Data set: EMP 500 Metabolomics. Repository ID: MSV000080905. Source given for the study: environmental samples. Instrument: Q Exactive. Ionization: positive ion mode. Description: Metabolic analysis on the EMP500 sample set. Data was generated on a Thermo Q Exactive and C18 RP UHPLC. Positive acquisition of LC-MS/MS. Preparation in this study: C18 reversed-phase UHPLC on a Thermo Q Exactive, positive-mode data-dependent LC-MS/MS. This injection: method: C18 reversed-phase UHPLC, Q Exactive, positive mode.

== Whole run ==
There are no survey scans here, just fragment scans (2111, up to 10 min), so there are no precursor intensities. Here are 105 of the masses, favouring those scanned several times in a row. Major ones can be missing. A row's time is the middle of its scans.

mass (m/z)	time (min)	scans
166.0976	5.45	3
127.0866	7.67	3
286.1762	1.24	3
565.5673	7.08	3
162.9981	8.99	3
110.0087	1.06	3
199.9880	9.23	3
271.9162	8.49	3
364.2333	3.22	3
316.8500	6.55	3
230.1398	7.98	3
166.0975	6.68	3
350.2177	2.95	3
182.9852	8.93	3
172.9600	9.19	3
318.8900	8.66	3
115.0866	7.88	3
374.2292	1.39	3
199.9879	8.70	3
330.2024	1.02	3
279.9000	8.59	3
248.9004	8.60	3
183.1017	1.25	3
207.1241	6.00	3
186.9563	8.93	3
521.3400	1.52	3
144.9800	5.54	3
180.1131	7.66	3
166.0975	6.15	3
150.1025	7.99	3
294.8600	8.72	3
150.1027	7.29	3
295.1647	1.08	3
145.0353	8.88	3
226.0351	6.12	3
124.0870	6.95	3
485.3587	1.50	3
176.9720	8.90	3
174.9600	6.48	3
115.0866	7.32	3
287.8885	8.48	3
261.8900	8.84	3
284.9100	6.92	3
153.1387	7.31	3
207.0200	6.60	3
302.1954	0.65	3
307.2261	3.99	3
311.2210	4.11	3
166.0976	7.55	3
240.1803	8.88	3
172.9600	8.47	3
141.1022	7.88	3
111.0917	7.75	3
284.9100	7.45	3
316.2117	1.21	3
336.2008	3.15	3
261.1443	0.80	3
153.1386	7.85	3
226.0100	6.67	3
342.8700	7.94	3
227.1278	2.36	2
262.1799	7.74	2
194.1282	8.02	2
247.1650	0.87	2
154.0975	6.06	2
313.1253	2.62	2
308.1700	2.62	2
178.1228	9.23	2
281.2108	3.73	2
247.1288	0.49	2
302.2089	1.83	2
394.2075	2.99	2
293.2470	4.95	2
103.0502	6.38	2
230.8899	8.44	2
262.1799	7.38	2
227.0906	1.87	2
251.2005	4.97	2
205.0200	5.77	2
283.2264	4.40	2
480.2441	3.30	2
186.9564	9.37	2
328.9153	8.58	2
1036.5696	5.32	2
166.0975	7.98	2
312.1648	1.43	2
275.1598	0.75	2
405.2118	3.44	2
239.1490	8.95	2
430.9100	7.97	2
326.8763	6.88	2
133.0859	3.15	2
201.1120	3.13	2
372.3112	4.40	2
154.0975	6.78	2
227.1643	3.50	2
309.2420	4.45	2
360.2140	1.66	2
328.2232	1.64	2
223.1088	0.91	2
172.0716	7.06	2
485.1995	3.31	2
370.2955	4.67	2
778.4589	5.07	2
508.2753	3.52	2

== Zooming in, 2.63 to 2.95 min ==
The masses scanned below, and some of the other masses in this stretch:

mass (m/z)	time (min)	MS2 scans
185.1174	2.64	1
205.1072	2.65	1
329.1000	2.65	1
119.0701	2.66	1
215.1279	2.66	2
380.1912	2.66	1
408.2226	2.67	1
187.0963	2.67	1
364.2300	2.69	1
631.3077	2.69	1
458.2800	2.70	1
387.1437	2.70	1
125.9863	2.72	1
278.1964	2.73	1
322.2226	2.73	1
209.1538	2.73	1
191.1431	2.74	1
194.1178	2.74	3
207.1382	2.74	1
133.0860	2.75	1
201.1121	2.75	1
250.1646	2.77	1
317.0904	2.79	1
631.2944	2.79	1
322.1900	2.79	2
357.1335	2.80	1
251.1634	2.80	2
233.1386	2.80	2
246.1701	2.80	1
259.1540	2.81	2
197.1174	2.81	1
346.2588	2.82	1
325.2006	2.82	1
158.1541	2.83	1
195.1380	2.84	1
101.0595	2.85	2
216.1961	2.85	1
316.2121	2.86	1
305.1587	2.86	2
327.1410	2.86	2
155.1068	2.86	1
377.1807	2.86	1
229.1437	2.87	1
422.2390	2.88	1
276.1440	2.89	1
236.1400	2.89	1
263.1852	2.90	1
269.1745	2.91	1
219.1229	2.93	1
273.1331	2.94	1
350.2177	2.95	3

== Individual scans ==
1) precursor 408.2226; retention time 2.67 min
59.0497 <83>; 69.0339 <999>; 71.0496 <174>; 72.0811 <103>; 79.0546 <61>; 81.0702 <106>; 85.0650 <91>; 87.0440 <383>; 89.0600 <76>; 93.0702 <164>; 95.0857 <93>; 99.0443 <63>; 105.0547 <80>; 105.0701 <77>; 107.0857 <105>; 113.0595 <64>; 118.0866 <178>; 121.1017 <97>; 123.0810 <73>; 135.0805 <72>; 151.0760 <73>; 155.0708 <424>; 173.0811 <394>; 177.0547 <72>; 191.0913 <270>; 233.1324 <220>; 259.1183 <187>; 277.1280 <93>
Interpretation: Likely formula C18H30O9 ([M+NH4]+, ion C18H34NO9+). Confidence 0.75.
Peak assignments: 59.0497 = C3H7O+ | 69.0339 = C4H5O+ | 71.0496 = C4H7O+ | 79.0546 = C6H7+ | 81.0702 = C6H9+ | 85.0650 = C5H9O+ | 87.0440 = C4H7O2+ | 89.0600 = C4H9O2+ | 93.0702 = C7H9+ | 95.0857 = C7H11+ | 99.0443 = C5H7O2+ | 105.0547 = C4H9O3+ | 105.0701 = C8H9+ | 107.0857 = C8H11+ | 113.0595 = C6H9O2+ | 121.1017 = C9H13+ | 123.0810 = C8H11O+ | 135.0805 = C9H11O+ | 151.0760 = C9H11O2+ | 155.0708 = C8H11O3+ | 173.0811 = C8H13O4+ | 177.0547 = C10H9O3+ | 191.0913 = C8H15O5+ | 259.1183 = C12H19O6+ | 277.1280 = C12H21O7+

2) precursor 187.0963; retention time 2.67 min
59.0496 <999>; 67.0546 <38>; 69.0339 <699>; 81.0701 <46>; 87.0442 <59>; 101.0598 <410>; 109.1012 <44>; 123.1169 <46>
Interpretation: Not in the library, but it fragments like Ethylene glycol diglycidyl ether (C(COCC1CO1)OCC1CO1) offset by +12.0000 = +C. That gives C9H14O4 ([M+H]+). The link is tentative.
Peak assignments: 59.0496 = C3H7O+ | 67.0546 = C5H7+ | 69.0339 = C4H5O+ | 87.0442 = C4H7O2+ | 101.0598 = C5H9O2+ loss of C4H6O2

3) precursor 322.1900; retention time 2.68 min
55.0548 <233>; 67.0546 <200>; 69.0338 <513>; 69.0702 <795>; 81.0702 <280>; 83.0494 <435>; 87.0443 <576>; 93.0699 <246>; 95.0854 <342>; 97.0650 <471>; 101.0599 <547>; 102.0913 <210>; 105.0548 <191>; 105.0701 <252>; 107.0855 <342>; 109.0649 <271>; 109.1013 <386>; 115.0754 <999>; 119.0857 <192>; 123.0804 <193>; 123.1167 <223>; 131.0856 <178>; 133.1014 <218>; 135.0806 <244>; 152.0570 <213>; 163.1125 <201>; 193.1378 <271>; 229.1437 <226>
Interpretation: Fragments with one fitting formula: 163.1125 C11H15O+, 133.1014 C10H13+, 131.0856 C10H11+, 123.1167 C9H15+, 119.0857 C9H11+, 109.1013 C8H13+, 107.0855 C8H11+, 105.0701 C8H9+, 105.0548 C4H9O3+, 95.0854 C7H11+, 93.0699 C7H9+, 87.0443 C4H7O2+, 81.0702 C6H9+, 69.0702 C5H9+, 67.0546 C5H7+, 55.0548 C4H7+. No formula scored well. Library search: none.

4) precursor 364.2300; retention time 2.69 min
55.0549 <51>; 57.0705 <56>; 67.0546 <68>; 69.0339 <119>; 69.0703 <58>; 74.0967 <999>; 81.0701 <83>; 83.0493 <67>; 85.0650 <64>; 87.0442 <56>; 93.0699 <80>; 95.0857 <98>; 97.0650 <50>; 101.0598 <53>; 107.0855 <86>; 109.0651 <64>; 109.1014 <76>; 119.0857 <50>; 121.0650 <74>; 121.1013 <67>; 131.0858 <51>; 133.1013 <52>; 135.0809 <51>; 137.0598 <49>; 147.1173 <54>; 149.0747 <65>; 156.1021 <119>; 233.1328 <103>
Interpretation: Fragments with one fitting formula: 147.1173 C11H15+, 135.0809 C9H11O+, 133.1013 C10H13+, 131.0858 C10H11+, 121.1013 C9H13+, 109.1014 C8H13+, 107.0855 C8H11+, 95.0857 C7H11+, 93.0699 C7H9+, 87.0442 C4H7O2+, 81.0701 C6H9+, 74.0967 C4H12N+, 69.0703 C5H9+, 69.0339 C4H5O+, 67.0546 C5H7+, 57.0705 C4H9+, 55.0549 C4H7+. Ranked ion formulas (unconfirmed): C21H34NO2S+, score 0.12. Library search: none.

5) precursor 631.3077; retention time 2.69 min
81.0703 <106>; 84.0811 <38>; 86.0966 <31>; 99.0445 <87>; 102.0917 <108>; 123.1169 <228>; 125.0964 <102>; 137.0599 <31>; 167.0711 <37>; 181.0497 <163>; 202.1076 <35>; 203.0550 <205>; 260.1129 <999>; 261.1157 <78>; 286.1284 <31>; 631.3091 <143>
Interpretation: Fragments with one fitting formula: 123.1169 C9H15+, 99.0445 C5H7O2+, 81.0703 C6H9+. No formula scored well. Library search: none.

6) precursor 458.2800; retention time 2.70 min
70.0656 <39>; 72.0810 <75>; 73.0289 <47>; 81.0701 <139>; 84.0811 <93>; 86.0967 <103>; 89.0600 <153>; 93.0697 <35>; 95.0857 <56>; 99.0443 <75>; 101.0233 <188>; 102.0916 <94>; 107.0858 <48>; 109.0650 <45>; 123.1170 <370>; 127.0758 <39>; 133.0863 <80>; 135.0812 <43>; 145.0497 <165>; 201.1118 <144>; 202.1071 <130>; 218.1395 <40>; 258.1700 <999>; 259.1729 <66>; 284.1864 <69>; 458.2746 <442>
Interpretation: Fragments with one fitting formula: 123.1170 C9H15+, 101.0233 C4H5O3+, 95.0857 C7H11+, 89.0600 C4H9O2+, 86.0967 C5H12N+, 84.0811 C5H10N+, 81.0701 C6H9+, 72.0810 C4H10N+. Often a marker: 89.0600 (polyethylene glycol unit); isomers are possible. No formula scored well. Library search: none.

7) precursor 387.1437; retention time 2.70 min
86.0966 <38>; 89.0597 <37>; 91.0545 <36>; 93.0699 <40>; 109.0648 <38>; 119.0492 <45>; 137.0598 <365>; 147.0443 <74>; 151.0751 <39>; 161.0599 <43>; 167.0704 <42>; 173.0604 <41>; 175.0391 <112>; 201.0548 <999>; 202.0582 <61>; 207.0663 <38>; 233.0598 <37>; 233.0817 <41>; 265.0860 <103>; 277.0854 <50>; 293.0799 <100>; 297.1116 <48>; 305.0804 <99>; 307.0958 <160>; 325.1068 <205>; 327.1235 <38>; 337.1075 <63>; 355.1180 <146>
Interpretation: Composition C21H23O7+; not identified further. Confidence 0.96.
Peak assignments: 119.0492 = C8H7O+ | 137.0598 = C8H9O2+ | 147.0443 = C9H7O2+ | 161.0599 = C10H9O2+ | 167.0704 = C9H11O3+ | 173.0604 = C11H9O2+ | 175.0391 = C10H7O3+ | 201.0548 = C12H9O3+ | 233.0817 = C13H13O4+ | 265.0860 = C17H13O3+ | 277.0854 = C18H13O3+ | 293.0799 = C18H13O4+ | 297.1116 = C18H17O4+ loss of C3H6O3 | 305.0804 = C19H13O4+ | 307.0958 = C19H15O4+ | 325.1068 = C19H17O5+ loss of C2H6O2 | 337.1075 = C20H17O5+ | 355.1180 = C20H19O6+ loss of CH4O

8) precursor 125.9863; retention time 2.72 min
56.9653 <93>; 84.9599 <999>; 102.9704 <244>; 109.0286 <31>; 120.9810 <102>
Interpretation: Reads as calcium adduct ion (CaC3H4NO2+). Confidence 0.65.

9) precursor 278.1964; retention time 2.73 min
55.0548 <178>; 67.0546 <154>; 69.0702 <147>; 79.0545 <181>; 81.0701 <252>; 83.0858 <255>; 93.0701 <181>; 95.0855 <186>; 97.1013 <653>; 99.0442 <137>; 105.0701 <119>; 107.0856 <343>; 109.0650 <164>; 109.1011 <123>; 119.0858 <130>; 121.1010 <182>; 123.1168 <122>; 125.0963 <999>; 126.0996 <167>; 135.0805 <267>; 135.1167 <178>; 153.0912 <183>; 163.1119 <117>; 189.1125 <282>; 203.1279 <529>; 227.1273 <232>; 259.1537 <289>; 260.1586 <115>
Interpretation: Likely formula C13H24O5 ([M+NH4]+, ion C13H28NO5+). A better scan would help confirm this. Confidence 0.83.
Peak assignments: 55.0548 = C4H7+ | 67.0546 = C5H7+ | 69.0702 = C5H9+ | 79.0545 = C6H7+ | 81.0701 = C6H9+ | 83.0858 = C6H11+ | 93.0701 = C7H9+ | 95.0855 = C7H11+ | 97.1013 = C7H13+ | 99.0442 = C5H7O2+ | 105.0701 = C8H9+ | 107.0856 = C8H11+ | 109.0650 = C7H9O+ | 109.1011 = C8H13+ | 119.0858 = C9H11+ | 121.1010 = C9H13+ | 123.1168 = C9H15+ | 125.0963 = C8H13O+ | 135.0805 = C9H11O+ | 135.1167 = C10H15+ | 163.1119 = C11H15O+ | 189.1125 = C9H17O4+ loss of C4H11NO | 203.1279 = C10H19O4+ loss of C3H9NO
Ranked candidates for C13H24O5 [M+NH4]+: 9-(4-hydroxybutoxy)-9-oxononanoic acid, O=C(O)CCCCCCCC(=O)OCCCCO (13%) | not listed (87%)

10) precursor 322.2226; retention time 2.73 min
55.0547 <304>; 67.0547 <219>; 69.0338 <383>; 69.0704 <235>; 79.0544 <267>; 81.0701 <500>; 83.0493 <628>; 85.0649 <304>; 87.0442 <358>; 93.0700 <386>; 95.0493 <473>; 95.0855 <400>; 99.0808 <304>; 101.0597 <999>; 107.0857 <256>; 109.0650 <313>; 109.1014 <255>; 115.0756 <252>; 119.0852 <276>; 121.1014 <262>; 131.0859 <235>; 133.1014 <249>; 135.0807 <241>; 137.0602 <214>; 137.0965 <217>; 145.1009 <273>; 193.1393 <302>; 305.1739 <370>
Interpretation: Ranked ion formulas (unconfirmed): C15H32NO6+, score 0.51. Assuming C15H32NO6+: assigned product ions: 145.1009 C11H13+, 137.0965 C9H13O+, 137.0602 C8H9O2+, 135.0807 C9H11O+, 133.1014 C10H13+, 131.0859 C10H11+, 121.1014 C9H13+, 119.0852 C9H11+, 115.0756 C6H11O2+, 109.1014 C8H13+, 109.0650 C7H9O+, 107.0857 C8H11+, 101.0597 C5H9O2+, 99.0808 C6H11O+, 95.0855 C7H11+, 95.0493 C6H7O+, 93.0700 C7H9+, 87.0442 C4H7O2+, 85.0649 C5H9O+, 83.0493 C5H7O+, 81.0701 C6H9+, 79.0544 C6H7+, 69.0704 C5H9+, 69.0338 C4H5O+, 67.0547 C5H7+, 55.0547 C4H7+. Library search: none.

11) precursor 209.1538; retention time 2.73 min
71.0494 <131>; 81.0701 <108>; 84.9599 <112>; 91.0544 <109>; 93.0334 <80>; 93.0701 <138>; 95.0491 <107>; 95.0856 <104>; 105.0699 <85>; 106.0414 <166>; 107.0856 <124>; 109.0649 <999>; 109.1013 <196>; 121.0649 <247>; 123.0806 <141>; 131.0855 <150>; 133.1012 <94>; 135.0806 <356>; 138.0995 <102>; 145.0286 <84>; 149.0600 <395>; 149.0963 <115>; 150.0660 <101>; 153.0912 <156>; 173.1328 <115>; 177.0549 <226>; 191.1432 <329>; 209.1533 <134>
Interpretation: Composition C13H21O2+; not identified further. Confidence 1.00.
Peak assignments: 71.0494 = C4H7O+ | 81.0701 = C6H9+ | 91.0544 = C7H7+ | 93.0334 = C6H5O+ | 93.0701 = C7H9+ | 95.0491 = C6H7O+ | 95.0856 = C7H11+ | 105.0699 = C8H9+ | 106.0414 = C7H6O+• | 107.0856 = C8H11+ | 109.0649 = C7H9O+ | 109.1013 = C8H13+ | 121.0649 = C8H9O+ loss of C5H12O | 123.0806 = C8H11O+ loss of C5H10O | 131.0855 = C10H11+ | 133.1012 = C10H13+ loss of C3H8O2 | 135.0806 = C9H11O+ loss of C4H10O | 149.0963 = C10H13O+ loss of C3H8O | 153.0912 = C9H13O2+ loss of C4H8 | 173.1328 = C13H17+ loss of 2 H2O | 191.1432 = C13H19O+ loss of H2O | 209.1533 = C13H21O2+ precursor

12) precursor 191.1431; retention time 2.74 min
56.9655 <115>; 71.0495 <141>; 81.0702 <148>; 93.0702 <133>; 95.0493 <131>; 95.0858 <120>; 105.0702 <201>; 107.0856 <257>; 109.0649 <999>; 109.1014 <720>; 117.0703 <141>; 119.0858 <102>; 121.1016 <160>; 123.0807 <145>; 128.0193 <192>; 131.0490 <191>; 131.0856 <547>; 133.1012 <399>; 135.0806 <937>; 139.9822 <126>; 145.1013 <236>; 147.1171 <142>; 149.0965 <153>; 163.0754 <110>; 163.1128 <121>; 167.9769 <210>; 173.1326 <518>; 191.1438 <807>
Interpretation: Composition C13H19O+; not identified further. Confidence 1.00.
Peak assignments: 71.0495 = C4H7O+ | 81.0702 = C6H9+ | 93.0702 = C7H9+ loss of C6H10O | 95.0493 = C6H7O+ loss of C7H12 | 95.0858 = C7H11+ loss of C6H8O | 105.0702 = C8H9+ loss of C5H10O | 107.0856 = C8H11+ loss of C5H8O | 109.0649 = C7H9O+ loss of C6H10 | 109.1014 = C8H13+ loss of C5H6O | 117.0703 = C9H9+ loss of C4H10O | 119.0858 = C9H11+ loss of C4H8O | 121.1016 = C9H13+ loss of C4H6O | 123.0807 = C8H11O+ loss of C5H8 | 131.0856 = C10H11+ loss of C3H8O | 133.1012 = C10H13+ loss of C3H6O | 135.0806 = C9H11O+ loss of C4H8 | 145.1013 = C11H13+ loss of C2H6O | 147.1171 = C11H15+ loss of C2H4O | 149.0965 = C10H13O+ loss of C3H6 | 163.1128 = C11H15O+ loss of C2H4 | 173.1326 = C13H17+ loss of H2O | 191.1438 = C13H19O+ precursor

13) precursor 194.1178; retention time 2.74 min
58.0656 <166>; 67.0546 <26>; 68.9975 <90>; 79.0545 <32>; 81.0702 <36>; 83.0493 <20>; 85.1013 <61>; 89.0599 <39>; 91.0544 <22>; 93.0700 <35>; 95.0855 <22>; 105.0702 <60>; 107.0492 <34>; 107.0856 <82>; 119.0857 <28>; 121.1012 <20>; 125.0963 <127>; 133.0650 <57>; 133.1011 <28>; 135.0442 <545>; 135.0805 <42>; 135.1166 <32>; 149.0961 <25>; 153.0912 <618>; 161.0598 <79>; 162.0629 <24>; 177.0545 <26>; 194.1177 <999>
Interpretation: Composition C11H16NO2+; not identified further. Confidence 0.99.
Peak assignments: 58.0656 = C3H8N+ | 67.0546 = C5H7+ | 68.9975 = C3HO2+ | 79.0545 = C6H7+ | 81.0702 = C6H9+ | 85.1013 = C6H13+ | 93.0700 = C7H9+ | 105.0702 = C8H9+ loss of C3H7NO2 | 107.0492 = C7H7O+ loss of C4H9NO | 107.0856 = C8H11+ loss of C3H5NO2 | 119.0857 = C9H11+ loss of C2H5NO2 | 125.0963 = C8H13O+ loss of C3H3NO | 133.0650 = C9H9O+ loss of C2H7NO | 133.1011 = C10H13+ loss of CH3NO2 | 135.0442 = C8H7O2+ loss of C3H9N | 135.0805 = C9H11O+ loss of C2H5NO | 135.1166 = C10H15+ loss of CHNO2 | 153.0912 = C9H13O2+ loss of C2H3N | 194.1177 = C11H16NO2+ precursor

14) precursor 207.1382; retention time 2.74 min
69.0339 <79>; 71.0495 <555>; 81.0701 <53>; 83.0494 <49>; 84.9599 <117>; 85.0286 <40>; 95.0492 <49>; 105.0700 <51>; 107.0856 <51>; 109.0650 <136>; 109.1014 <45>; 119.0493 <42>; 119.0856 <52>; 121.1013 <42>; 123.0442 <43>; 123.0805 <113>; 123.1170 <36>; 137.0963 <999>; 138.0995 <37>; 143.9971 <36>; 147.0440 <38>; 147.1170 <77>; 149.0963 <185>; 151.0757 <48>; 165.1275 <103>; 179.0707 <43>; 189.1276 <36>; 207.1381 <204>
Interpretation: Composition C13H19O2+; not identified further. Confidence 1.00.
Peak assignments: 69.0339 = C4H5O+ | 71.0495 = C4H7O+ | 81.0701 = C6H9+ | 83.0494 = C5H7O+ | 85.0286 = C4H5O2+ | 95.0492 = C6H7O+ | 105.0700 = C8H9+ | 107.0856 = C8H11+ | 109.0650 = C7H9O+ loss of C6H10O | 109.1014 = C8H13+ loss of C5H6O2 | 119.0493 = C8H7O+ loss of C5H12O | 119.0856 = C9H11+ loss of C4H8O2 | 121.1013 = C9H13+ loss of C4H6O2 | 123.0442 = C7H7O2+ loss of C6H12 | 123.0805 = C8H11O+ loss of C5H8O | 137.0963 = C9H13O+ loss of C4H6O | 147.1170 = C11H15+ loss of C2H4O2 | 149.0963 = C10H13O+ loss of C3H6O | 151.0757 = C9H11O2+ loss of C4H8 | 165.1275 = C11H17O+ loss of C2H2O | 207.1381 = C13H19O2+ precursor

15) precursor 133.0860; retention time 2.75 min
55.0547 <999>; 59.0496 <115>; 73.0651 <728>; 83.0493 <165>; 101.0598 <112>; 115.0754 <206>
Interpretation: Composition C6H13O3+; not identified further. Confidence 1.00.
Peak assignments: 55.0547 = C4H7+ loss of C2H6O3 | 59.0496 = C3H7O+ loss of C3H6O2 | 73.0651 = C4H9O+ loss of C2H4O2 | 83.0493 = C5H7O+ | 101.0598 = C5H9O2+ loss of CH4O | 115.0754 = C6H11O2+ loss of H2O

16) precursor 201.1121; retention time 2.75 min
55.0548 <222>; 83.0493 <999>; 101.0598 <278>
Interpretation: Composition C10H17O4+; not identified further. Confidence 1.00.
Peak assignments: 55.0548 = C4H7+ | 83.0493 = C5H7O+ | 101.0598 = C5H9O2+

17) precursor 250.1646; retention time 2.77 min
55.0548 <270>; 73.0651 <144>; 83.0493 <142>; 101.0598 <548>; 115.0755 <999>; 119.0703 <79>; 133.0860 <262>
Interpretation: Composition C11H24NO5+; not identified further. Confidence 1.00.
Peak assignments: 55.0548 = C4H7+ | 73.0651 = C4H9O+ | 83.0493 = C5H7O+ | 101.0598 = C5H9O2+ | 115.0755 = C6H11O2+ | 119.0703 = C5H11O3+ | 133.0860 = C6H13O3+

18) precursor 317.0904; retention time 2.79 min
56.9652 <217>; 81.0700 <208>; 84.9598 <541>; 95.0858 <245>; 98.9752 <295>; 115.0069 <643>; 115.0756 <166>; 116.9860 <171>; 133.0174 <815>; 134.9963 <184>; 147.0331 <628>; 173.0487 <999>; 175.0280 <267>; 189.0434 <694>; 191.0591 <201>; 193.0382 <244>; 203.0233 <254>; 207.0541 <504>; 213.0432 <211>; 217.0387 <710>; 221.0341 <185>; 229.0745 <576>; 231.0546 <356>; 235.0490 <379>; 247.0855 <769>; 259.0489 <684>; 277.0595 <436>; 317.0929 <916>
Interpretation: Fragments with one fitting formula: 95.0858 C7H11+, 81.0700 C6H9+. No formula scored well. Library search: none.

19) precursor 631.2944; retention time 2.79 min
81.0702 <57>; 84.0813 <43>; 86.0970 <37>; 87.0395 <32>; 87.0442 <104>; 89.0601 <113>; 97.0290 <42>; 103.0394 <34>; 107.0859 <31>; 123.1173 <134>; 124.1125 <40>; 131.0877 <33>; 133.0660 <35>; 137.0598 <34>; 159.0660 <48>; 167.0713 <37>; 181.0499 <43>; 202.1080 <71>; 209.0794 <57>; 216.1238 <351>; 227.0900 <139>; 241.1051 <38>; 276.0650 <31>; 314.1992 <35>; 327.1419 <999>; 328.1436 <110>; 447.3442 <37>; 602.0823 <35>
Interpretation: Composition C28H48NaO14+; not identified further. A better scan would help confirm this. Confidence 0.95.
Peak assignments: 81.0702 = C6H9+ | 87.0442 = C4H7O2+ | 89.0601 = C4H9O2+ | 97.0290 = C5H5O2+ | 123.1173 = C9H15+ | 159.0660 = C7H11O4+ | 181.0499 = C9H9O4+ | 209.0794 = C9H14NaO4+ | 227.0900 = C9H16NaO5+ | 327.1419 = C14H24NaO7+

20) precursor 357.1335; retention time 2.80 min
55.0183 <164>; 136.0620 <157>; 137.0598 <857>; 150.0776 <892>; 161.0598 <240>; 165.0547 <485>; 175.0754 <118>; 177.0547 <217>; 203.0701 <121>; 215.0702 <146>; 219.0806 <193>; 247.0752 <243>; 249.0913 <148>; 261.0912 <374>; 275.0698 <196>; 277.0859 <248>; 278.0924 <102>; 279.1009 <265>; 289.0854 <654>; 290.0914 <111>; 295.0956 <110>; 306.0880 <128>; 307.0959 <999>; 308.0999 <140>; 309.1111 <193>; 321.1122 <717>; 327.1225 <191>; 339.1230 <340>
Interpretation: Tentatively Balanophonin, COc1cc(C2Oc3c(OC)cc(C=CC=O)cc3C2CO)ccc1O or a related isomer (C20H20O6, [M+H]+). Confidence 0.51.
Peak assignments: 55.0183 = C3H3O+ | 137.0598 = C8H9O2+ | 161.0598 = C10H9O2+ | 165.0547 = C9H9O3+ | 175.0754 = C11H11O2+ | 177.0547 = C10H9O3+ | 203.0701 = C12H11O3+ | 215.0702 = C13H11O3+ | 219.0806 = C16H11O+ | 247.0752 = C17H11O2+ | 249.0913 = C17H13O2+ | 261.0912 = C18H13O2+ | 275.0698 = C18H11O3+ | 277.0859 = C18H13O3+ | 278.0924 = C18H14O3+• | 279.1009 = C18H15O3+ loss of C2H6O3 | 289.0854 = C19H13O3+ | 295.0956 = C18H15O4+ loss of C2H6O2 | 306.0880 = C19H14O4+• | 307.0959 = C19H15O4+ | 309.1111 = C19H17O4+ loss of CH4O2 | 321.1122 = C20H17O4+ loss of 2 H2O | 327.1225 = C19H19O5+ loss of CH2O | 339.1230 = C20H19O5+ loss of H2O
Ranked candidates for C20H20O6 [M+H]+: Balanophonin, COc1cc(C2Oc3c(OC)cc(C=CC=O)cc3C2CO)ccc1O (43%) | COc1cc2c(cc1O)-c1c(OC)cc(C=CC=O)cc1C(CO)C2O (4%) | not listed (53%)

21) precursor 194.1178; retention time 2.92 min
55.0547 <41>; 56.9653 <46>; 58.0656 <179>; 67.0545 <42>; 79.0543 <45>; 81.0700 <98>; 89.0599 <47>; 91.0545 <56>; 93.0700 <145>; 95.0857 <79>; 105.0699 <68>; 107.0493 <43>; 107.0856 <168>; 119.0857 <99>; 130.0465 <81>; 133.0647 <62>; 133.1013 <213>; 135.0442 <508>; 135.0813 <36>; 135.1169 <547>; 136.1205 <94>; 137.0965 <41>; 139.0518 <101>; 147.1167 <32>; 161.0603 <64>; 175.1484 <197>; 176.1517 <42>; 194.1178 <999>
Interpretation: Composition C11H16NO2+; not identified further. Confidence 0.97.
Peak assignments: 55.0547 = C4H7+ | 58.0656 = C3H8N+ | 67.0545 = C5H7+ | 79.0543 = C6H7+ | 81.0700 = C6H9+ | 91.0545 = C7H7+ | 93.0700 = C7H9+ | 95.0857 = C7H11+ loss of C4H5NO2 | 105.0699 = C8H9+ loss of C3H7NO2 | 107.0493 = C7H7O+ loss of C4H9NO | 107.0856 = C8H11+ loss of C3H5NO2 | 119.0857 = C9H11+ loss of C2H5NO2 | 133.0647 = C9H9O+ loss of C2H7NO | 133.1013 = C10H13+ loss of CH3NO2 | 135.0442 = C8H7O2+ loss of C3H9N | 135.0813 = C9H11O+ loss of C2H5NO | 135.1169 = C10H15+ loss of CHNO2 | 137.0965 = C9H13O+ loss of C2H3NO | 194.1178 = C11H16NO2+ precursor
Ranked candidates: (4-carboxyphenyl)methyl-trimethylazanium, C[N+](C)(C)Cc1ccc(C(=O)O)cc1 as [M]+ (7%) | 3,4-Methylenedioxy-N-methylamphetamine (MDMA), CNC(C)Cc1ccc2c(c1)OCO2 as [M+H]+ (4%) | not listed (89%)

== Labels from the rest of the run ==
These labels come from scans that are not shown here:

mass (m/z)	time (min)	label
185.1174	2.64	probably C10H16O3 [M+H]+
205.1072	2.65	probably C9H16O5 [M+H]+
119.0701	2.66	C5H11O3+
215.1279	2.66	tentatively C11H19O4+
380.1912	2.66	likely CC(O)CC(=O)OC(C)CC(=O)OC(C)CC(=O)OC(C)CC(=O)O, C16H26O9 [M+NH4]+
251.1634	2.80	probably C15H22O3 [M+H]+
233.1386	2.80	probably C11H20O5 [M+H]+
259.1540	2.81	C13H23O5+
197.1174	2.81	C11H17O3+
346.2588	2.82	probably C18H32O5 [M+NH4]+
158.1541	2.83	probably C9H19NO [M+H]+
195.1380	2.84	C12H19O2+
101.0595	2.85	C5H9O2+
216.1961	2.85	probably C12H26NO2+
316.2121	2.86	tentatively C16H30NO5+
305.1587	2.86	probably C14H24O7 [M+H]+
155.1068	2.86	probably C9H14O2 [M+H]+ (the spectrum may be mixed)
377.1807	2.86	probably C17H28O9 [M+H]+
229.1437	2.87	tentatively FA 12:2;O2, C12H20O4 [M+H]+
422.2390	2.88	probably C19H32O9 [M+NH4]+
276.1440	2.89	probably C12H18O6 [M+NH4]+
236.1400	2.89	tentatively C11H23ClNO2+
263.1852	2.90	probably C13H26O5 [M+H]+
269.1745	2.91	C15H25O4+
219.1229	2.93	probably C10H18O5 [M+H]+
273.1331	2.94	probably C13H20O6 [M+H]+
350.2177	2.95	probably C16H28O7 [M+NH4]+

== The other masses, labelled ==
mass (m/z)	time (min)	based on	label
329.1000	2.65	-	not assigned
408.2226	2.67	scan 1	probably C18H30O9 [M+NH4]+
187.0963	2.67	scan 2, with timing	probably [M+H-H2O]+ of the molecule that gives 205.1072 (C9H16O5)
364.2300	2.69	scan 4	not assigned
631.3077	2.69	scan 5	not assigned
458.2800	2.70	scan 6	not assigned
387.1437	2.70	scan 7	C21H23O7+
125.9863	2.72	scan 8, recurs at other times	probably a calcium adduct ion (perhaps background, or a peak's tail)
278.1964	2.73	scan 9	probably C13H24O5 [M+NH4]+
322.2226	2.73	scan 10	not assigned
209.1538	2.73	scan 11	C13H21O2+
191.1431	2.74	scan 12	C13H19O+
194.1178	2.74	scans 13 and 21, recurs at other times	C11H16NO2+ (perhaps background, or a peak's tail)
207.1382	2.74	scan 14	C13H19O2+
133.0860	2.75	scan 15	C6H13O3+
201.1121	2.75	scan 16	C10H17O4+
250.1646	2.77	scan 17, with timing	probably [M+NH4]+ of the molecule that gives 233.1386 (C11H20O5)
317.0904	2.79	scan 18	not assigned
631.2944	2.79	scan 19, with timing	probably [2M+Na]+ of the molecule that gives 305.1587 (C14H24O7)
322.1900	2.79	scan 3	not assigned
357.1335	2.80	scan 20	tentatively Balanophonin or an isomer, C20H20O6 [M+H]+
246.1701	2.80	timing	probably [M+NH4]+ of the molecule that gives 229.1437 (tentatively FA 12:2;O2)
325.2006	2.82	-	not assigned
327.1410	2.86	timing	probably [M+Na]+ of the molecule that gives 305.1587 (C14H24O7)

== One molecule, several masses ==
- At 2.65 min, 2 masses probably come from one molecule, C9H16O5: 205.1072 [M+H]+ and 187.0963 [M+H-H2O]+.
- At 2.80 min, 2 masses probably come from one molecule, C11H20O5: 233.1386 [M+H]+ and 250.1646 [M+NH4]+.
- At 2.86 min, 3 masses probably come from one molecule, C14H24O7: 305.1587 [M+H]+, 327.1410 [M+Na]+ and 631.2944 [2M+Na]+.
- At 2.87 min, 2 masses probably come from one molecule, tentatively FA 12:2;O2 (C12H20O4): 229.1437 [M+H]+ and 246.1701 [M+NH4]+.